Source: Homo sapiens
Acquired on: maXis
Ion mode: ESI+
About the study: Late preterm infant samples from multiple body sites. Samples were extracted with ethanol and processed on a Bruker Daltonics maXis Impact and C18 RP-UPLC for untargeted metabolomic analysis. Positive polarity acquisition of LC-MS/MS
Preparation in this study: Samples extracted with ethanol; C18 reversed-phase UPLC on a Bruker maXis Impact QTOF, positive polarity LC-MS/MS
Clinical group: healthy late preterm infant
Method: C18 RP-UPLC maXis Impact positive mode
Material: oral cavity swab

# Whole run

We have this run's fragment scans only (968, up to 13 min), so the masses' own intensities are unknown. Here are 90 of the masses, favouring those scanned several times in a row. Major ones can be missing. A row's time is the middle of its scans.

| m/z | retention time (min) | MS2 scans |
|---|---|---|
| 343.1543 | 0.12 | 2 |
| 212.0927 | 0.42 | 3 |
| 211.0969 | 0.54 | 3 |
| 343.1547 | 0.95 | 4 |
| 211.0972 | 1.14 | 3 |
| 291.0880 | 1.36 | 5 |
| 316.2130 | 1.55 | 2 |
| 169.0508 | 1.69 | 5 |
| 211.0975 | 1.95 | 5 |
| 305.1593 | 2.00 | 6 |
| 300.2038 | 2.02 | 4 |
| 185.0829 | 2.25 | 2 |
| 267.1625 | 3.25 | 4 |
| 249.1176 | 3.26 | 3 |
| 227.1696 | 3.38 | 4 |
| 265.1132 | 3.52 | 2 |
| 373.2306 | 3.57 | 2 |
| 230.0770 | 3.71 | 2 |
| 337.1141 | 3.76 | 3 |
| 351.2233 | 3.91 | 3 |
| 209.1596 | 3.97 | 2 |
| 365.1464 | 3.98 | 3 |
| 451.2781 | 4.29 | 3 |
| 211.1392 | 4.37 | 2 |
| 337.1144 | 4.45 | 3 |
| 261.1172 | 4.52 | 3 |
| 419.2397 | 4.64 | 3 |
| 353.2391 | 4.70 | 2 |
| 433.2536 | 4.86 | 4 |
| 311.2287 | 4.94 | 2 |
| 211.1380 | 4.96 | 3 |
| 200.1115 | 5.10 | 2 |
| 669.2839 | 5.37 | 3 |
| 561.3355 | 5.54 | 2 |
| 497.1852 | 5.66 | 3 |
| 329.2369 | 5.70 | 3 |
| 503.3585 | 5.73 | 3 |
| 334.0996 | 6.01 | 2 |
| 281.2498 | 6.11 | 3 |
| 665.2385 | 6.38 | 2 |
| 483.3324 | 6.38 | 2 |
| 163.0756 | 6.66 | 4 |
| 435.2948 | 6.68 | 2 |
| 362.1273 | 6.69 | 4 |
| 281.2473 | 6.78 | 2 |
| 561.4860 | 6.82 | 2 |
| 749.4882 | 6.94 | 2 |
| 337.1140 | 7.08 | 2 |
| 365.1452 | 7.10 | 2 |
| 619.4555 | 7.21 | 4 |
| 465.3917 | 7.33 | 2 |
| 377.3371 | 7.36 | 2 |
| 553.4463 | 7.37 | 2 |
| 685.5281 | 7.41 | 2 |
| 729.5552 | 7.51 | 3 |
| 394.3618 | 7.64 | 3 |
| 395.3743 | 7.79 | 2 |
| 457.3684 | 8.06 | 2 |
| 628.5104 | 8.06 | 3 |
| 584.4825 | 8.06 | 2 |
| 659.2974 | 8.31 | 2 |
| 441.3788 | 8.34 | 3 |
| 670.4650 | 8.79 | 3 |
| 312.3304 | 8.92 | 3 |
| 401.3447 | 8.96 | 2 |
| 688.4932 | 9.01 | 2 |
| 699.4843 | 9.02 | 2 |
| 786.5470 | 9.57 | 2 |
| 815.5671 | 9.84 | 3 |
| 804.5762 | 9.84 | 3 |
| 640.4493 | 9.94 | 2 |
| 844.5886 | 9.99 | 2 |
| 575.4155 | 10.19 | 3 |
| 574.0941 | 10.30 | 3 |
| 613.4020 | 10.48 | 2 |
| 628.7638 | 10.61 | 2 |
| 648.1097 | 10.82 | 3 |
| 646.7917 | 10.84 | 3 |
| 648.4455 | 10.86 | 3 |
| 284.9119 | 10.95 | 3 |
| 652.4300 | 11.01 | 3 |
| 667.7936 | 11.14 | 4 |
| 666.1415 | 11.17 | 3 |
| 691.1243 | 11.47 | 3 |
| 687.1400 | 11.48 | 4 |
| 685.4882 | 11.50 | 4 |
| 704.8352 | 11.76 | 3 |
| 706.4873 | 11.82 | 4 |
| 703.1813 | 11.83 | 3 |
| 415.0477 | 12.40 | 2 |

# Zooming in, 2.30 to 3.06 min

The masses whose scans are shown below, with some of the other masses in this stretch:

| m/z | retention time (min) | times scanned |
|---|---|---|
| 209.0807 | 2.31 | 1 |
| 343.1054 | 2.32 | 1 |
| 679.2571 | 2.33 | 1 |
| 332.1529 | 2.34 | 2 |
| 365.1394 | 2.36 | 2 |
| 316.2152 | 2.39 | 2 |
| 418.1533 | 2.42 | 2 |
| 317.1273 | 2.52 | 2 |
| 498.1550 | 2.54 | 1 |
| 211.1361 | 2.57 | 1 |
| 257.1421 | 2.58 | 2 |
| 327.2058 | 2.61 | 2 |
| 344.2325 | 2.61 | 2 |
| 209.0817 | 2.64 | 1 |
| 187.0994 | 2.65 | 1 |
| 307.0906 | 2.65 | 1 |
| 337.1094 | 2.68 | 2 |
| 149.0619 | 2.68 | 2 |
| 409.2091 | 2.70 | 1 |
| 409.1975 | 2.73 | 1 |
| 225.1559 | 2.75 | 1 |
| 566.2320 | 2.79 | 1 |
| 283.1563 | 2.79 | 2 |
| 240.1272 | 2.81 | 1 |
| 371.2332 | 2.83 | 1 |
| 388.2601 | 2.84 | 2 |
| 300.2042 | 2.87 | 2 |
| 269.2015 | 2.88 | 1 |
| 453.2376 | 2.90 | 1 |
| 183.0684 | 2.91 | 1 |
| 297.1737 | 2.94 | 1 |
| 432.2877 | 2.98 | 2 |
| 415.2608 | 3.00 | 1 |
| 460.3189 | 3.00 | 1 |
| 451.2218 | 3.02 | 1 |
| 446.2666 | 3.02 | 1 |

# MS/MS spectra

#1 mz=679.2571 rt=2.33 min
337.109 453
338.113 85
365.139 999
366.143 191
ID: Candidate ion formulas, none certain: C33H43O15+ 0.26. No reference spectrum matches.

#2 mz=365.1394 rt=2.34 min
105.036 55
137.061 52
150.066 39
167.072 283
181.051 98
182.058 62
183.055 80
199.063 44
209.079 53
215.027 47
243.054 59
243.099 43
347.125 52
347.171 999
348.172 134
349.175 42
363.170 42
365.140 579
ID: Best ion formula, uncertain: C20H22NaO5+. This ion alone may not settle the call.

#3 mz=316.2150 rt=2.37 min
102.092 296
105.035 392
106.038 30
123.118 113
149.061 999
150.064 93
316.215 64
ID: Ion C16H30NO5+, likely [M+H]+ of C16H29NO5; structure open. A better scan would help confirm this. Estimated probability 0.77.
Possible structures for C16H29NO5 [M+H]+ (probability):
- 0.09 COC(=O)CCC(=O)OCCN1C(C)(C)CC(O)CC1(C)C
- 0.03 CC1(C)CC(OC(=O)CCCC(=O)O)CC(C)(C)N1CCO (in silico)
- 0.88 something else
Peak assignments:
- 102.092 C5H12NO+
- 105.035 C7H5O+
- 123.118 C9H15+
- 149.061 C9H9O2+
- 316.215 precursor

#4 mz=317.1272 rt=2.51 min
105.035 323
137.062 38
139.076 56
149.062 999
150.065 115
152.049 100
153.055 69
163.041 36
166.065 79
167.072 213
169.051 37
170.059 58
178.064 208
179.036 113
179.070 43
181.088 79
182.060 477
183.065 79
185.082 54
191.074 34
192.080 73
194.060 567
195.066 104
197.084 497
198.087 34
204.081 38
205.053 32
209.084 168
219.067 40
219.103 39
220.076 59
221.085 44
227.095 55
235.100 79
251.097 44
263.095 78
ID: Tentatively Diethylene glycol dibenzoate, O=C(OCCOCCOC(=O)c1ccccc1)c1ccccc1 (C18H18O5, [M+H]+). What was isolated is the M+2 isotope of that ion. Estimated probability 0.52.

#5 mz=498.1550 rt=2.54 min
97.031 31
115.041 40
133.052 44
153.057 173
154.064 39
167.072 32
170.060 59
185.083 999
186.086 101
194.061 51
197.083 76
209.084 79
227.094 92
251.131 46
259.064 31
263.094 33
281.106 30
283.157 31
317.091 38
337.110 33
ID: Best ion formula, uncertain: C19H29N3NaO9S+. This ion alone may not settle the call. Estimated probability 0.83.
Peak assignments:
- 115.041 C5H7O3+
- 133.052 C5H9O4+
- 185.083 C9H13O4+

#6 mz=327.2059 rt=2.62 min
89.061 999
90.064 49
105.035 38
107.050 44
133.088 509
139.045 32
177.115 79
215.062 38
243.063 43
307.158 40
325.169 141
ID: Likely heptaethylene glycol, OCCOCCOCCOCCOCCOCCOCCO (C14H30O8, [M+H]+). Estimated probability 0.87. Likely class: Organooxygen compounds. A better scan would help confirm this.
Possible structures for C14H30O8 [M+H]+ (probability):
- 0.87 heptaethylene glycol, OCCOCCOCCOCCOCCOCCOCCO
- 0.13 something else
Peak assignments:
- 89.061 C4H9O2+ (*CCOCCO)
- 107.050 C7H7O+
- 133.088 C6H13O3+ (*CCOCCOCCO)

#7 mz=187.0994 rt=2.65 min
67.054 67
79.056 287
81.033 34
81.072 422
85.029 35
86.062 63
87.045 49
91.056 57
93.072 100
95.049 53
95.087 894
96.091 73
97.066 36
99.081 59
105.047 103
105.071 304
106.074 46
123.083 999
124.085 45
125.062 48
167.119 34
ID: Losses from the precursor: CH2O2 + H2O to 123.083. Low-mass fragments fit 123.083 C8H11O+, 95.087 C7H11+, 93.072 C7H9+, 81.072 C6H9+, 79.056 C6H7+. No formula scored well. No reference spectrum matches.

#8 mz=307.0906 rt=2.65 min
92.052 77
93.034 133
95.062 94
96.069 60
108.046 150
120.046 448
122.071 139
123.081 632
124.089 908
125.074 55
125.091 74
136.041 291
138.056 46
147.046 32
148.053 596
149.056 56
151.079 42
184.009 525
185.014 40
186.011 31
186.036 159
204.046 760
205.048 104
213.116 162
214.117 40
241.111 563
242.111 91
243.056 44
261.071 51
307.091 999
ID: Likely Cc1cc(C)nc(NS(=O)(=O)c2ccc(NC=O)cc2)n1 (C13H14N4O3S, [M+H]+). Estimated probability 0.72.
Possible structures for C13H14N4O3S [M+H]+ (probability):
- 0.72 Cc1cc(C)nc(NS(=O)(=O)c2ccc(NC=O)cc2)n1
- 0.28 something else
Peak assignments:
- 92.052 C3H10NS+
- 93.034 C6H5O+
- 95.062 C5H7N2+
- 108.046 C6H6NO+
- 120.046 C7H6NO+ (*c1ccc(NC=O)cc1)
- 122.071 C6H8N3+ (*Nc1nc(C)cc(C)n1)
- 123.081 C8H11O+
- 136.041 C7H6NO2+
- 138.056 C7H8NO2+
- 184.009 C7H6NO3S+ (*S(=O)(=O)c1ccc(NC=O)cc1)
- 213.116 C12H13N4+
- 241.111 C13H13N4O+
- 243.056 C8H11N4O3S+
- 307.091 precursor

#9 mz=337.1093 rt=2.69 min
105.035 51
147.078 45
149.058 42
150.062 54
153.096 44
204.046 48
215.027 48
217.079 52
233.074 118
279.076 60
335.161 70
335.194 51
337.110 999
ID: Best ion formula, uncertain: C18H18NaO5+. A better scan would help confirm this.

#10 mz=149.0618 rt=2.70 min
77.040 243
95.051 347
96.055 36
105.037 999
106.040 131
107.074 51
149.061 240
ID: Candidate ion formulas, none certain: C6H13O2S+ 0.14. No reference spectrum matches.

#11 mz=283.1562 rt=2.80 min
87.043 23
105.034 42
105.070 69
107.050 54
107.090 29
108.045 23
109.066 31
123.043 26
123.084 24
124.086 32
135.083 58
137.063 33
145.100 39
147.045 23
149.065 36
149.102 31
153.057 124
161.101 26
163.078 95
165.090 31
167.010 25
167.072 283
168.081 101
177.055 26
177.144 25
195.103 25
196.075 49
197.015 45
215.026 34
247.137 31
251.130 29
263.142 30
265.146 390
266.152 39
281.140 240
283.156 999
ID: Best ion formula, uncertain: C15H23O5+. Estimated probability 0.76.
Peak assignments:
- 87.043 C4H7O2+
- 105.034 C7H5O+
- 105.070 C8H9+
- 107.050 C7H7O+
- 109.066 C7H9O+
- 123.043 C7H7O2+
- 147.045 C9H7O2+
- 153.057 C8H9O3+
- 163.078 C10H11O2+
- 167.072 C9H11O3+
- 195.103 C11H15O3+
- 247.137 C15H19O3+
- 251.130 C14H19O4+
- 265.146 C15H21O4+
- 283.156 precursor

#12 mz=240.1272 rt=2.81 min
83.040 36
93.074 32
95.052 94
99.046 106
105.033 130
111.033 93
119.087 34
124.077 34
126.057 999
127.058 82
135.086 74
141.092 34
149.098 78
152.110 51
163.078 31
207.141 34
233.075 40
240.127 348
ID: Candidate ion formulas, none certain: C9H22NO4S+ 0.14. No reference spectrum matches.

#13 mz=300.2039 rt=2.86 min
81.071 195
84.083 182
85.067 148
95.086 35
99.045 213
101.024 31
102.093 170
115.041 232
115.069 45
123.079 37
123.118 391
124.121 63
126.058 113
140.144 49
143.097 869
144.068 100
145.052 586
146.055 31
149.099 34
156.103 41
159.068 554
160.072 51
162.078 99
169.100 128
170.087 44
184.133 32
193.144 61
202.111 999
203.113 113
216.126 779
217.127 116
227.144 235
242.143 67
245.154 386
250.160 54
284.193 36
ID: Low-mass fragments fit 123.118 C9H15+, 84.083 C5H10N+, 81.071 C6H9+. No formula scored well. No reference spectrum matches.

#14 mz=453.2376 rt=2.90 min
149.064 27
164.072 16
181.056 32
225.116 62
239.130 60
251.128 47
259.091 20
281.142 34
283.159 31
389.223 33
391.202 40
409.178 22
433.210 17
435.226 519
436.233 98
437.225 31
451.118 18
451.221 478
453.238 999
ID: Ion C19H34N4NaO7+, likely [M+Na]+ of C19H34N4O7; structure open. This ion alone may not settle the call. Estimated probability 0.79.
Peak assignments:
- 225.116 C13H13N4+
- 283.159 C16H19N4O+
- 435.226 C19H32N4NaO6+
- 453.238 precursor

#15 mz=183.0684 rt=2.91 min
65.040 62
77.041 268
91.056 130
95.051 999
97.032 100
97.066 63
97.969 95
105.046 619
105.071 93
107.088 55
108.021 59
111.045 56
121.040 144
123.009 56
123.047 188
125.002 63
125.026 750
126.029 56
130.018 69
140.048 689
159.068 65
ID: Losses from the precursor: C2H4O2 to 123.047. Low-mass fragments fit 107.088 C8H11+, 95.051 C6H7O+, 65.040 C5H5+. No formula scored well. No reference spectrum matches.

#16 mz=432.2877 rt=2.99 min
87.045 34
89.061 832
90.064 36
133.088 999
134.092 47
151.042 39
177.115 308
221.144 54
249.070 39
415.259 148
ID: Best ion formula, uncertain: C24H38N3O4+. A better scan would help confirm this. Estimated probability 0.75.
Peak assignments:
- 415.259 C24H35N2O4+

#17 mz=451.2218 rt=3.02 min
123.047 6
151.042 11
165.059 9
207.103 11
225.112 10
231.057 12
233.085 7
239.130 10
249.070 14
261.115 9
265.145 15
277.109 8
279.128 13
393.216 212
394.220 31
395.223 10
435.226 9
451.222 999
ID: Best ion formula, uncertain: C24H32N2NaO5+. Estimated probability 0.54.
Possible structures for C24H32N2O5 [M+Na]+ (probability):
- 0.10 Bedoradrine, CN(C)C(=O)COc1ccc2c(c1)CC(NCC(O)c1ccc(O)c(CCO)c1)CC2
- 0.90 something else
Peak assignments:
- 207.103 C12H15O3+
- 239.130 C13H19O4+
- 261.115 C15H17O4+
- 451.222 precursor

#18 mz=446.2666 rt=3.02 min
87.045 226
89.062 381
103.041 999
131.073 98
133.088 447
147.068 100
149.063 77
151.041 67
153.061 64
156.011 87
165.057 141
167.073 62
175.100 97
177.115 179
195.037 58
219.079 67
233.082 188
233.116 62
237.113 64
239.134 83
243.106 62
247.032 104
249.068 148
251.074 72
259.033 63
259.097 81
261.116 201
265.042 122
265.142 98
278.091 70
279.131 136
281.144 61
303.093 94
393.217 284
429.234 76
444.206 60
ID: Low-mass fragments fit 89.062 C4H9O2+, 87.045 C4H7O2+. No formula scored well. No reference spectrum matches.

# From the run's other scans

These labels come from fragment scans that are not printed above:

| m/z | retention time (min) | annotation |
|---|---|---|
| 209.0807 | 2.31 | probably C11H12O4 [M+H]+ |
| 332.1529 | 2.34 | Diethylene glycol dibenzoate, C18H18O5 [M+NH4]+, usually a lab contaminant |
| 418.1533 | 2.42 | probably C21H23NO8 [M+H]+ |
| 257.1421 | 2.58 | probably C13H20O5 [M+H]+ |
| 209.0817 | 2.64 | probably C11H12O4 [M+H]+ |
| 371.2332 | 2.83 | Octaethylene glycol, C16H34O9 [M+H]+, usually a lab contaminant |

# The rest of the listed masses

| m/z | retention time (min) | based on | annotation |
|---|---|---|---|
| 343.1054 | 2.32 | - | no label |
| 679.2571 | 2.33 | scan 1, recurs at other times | no label (perhaps background, or a peak's tail) |
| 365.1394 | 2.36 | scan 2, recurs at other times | tentatively C20H22NaO5+ (perhaps background, or a peak's tail) |
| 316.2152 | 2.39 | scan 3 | probably C16H29NO5 [M+H]+ |
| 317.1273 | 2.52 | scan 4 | perhaps an isotope peak of C18H19O5+ |
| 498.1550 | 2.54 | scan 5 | tentatively C19H29N3NaO9S+ |
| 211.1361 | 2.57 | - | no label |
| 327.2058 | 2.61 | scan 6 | likely heptaethylene glycol, C14H30O8 [M+H]+, usually a lab contaminant |
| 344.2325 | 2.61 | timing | probably [M+NH4]+ of the molecule that gives 327.2058 (likely heptaethylene glycol), usually a lab contaminant |
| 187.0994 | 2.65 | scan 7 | no label |
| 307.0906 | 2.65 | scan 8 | likely Cc1cc(C)nc(NS(=O)(=O)c2ccc(NC=O)cc2)n1, C13H14N4O3S [M+H]+ |
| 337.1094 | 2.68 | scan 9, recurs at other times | tentatively C18H18NaO5+ (perhaps background, or a peak's tail) |
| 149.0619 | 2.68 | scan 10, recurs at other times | no label (perhaps background, or a peak's tail) |
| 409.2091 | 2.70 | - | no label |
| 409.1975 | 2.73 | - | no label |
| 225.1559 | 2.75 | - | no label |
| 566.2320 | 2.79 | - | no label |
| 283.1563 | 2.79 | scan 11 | tentatively C15H23O5+ |
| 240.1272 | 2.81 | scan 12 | no label |
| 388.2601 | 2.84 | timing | probably [M+NH4]+ of the molecule that gives 371.2332 (Octaethylene glycol), usually a lab contaminant |
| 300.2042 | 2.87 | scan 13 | no label |
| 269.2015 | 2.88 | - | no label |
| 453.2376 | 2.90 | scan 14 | probably C19H34N4O7 [M+Na]+ |
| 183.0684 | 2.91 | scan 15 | no label |
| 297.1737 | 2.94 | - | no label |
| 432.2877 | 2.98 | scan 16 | tentatively C24H38N3O4+ |
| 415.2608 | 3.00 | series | likely a PEG-type polymer or detergent, in a series with steps of C2H4O |
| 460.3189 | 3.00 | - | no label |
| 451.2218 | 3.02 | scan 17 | tentatively C24H32N2NaO5+ |
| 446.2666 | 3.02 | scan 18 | no label |

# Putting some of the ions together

- At 2.61 min, 2 masses probably come from one molecule, likely heptaethylene glycol (C14H30O8), usually a lab contaminant: 327.2058 [M+H]+ and 344.2325 [M+NH4]+.
- At 2.83 min, 2 masses probably come from one molecule, Octaethylene glycol (C16H34O9), usually a lab contaminant: 371.2332 [M+H]+ and 388.2601 [M+NH4]+.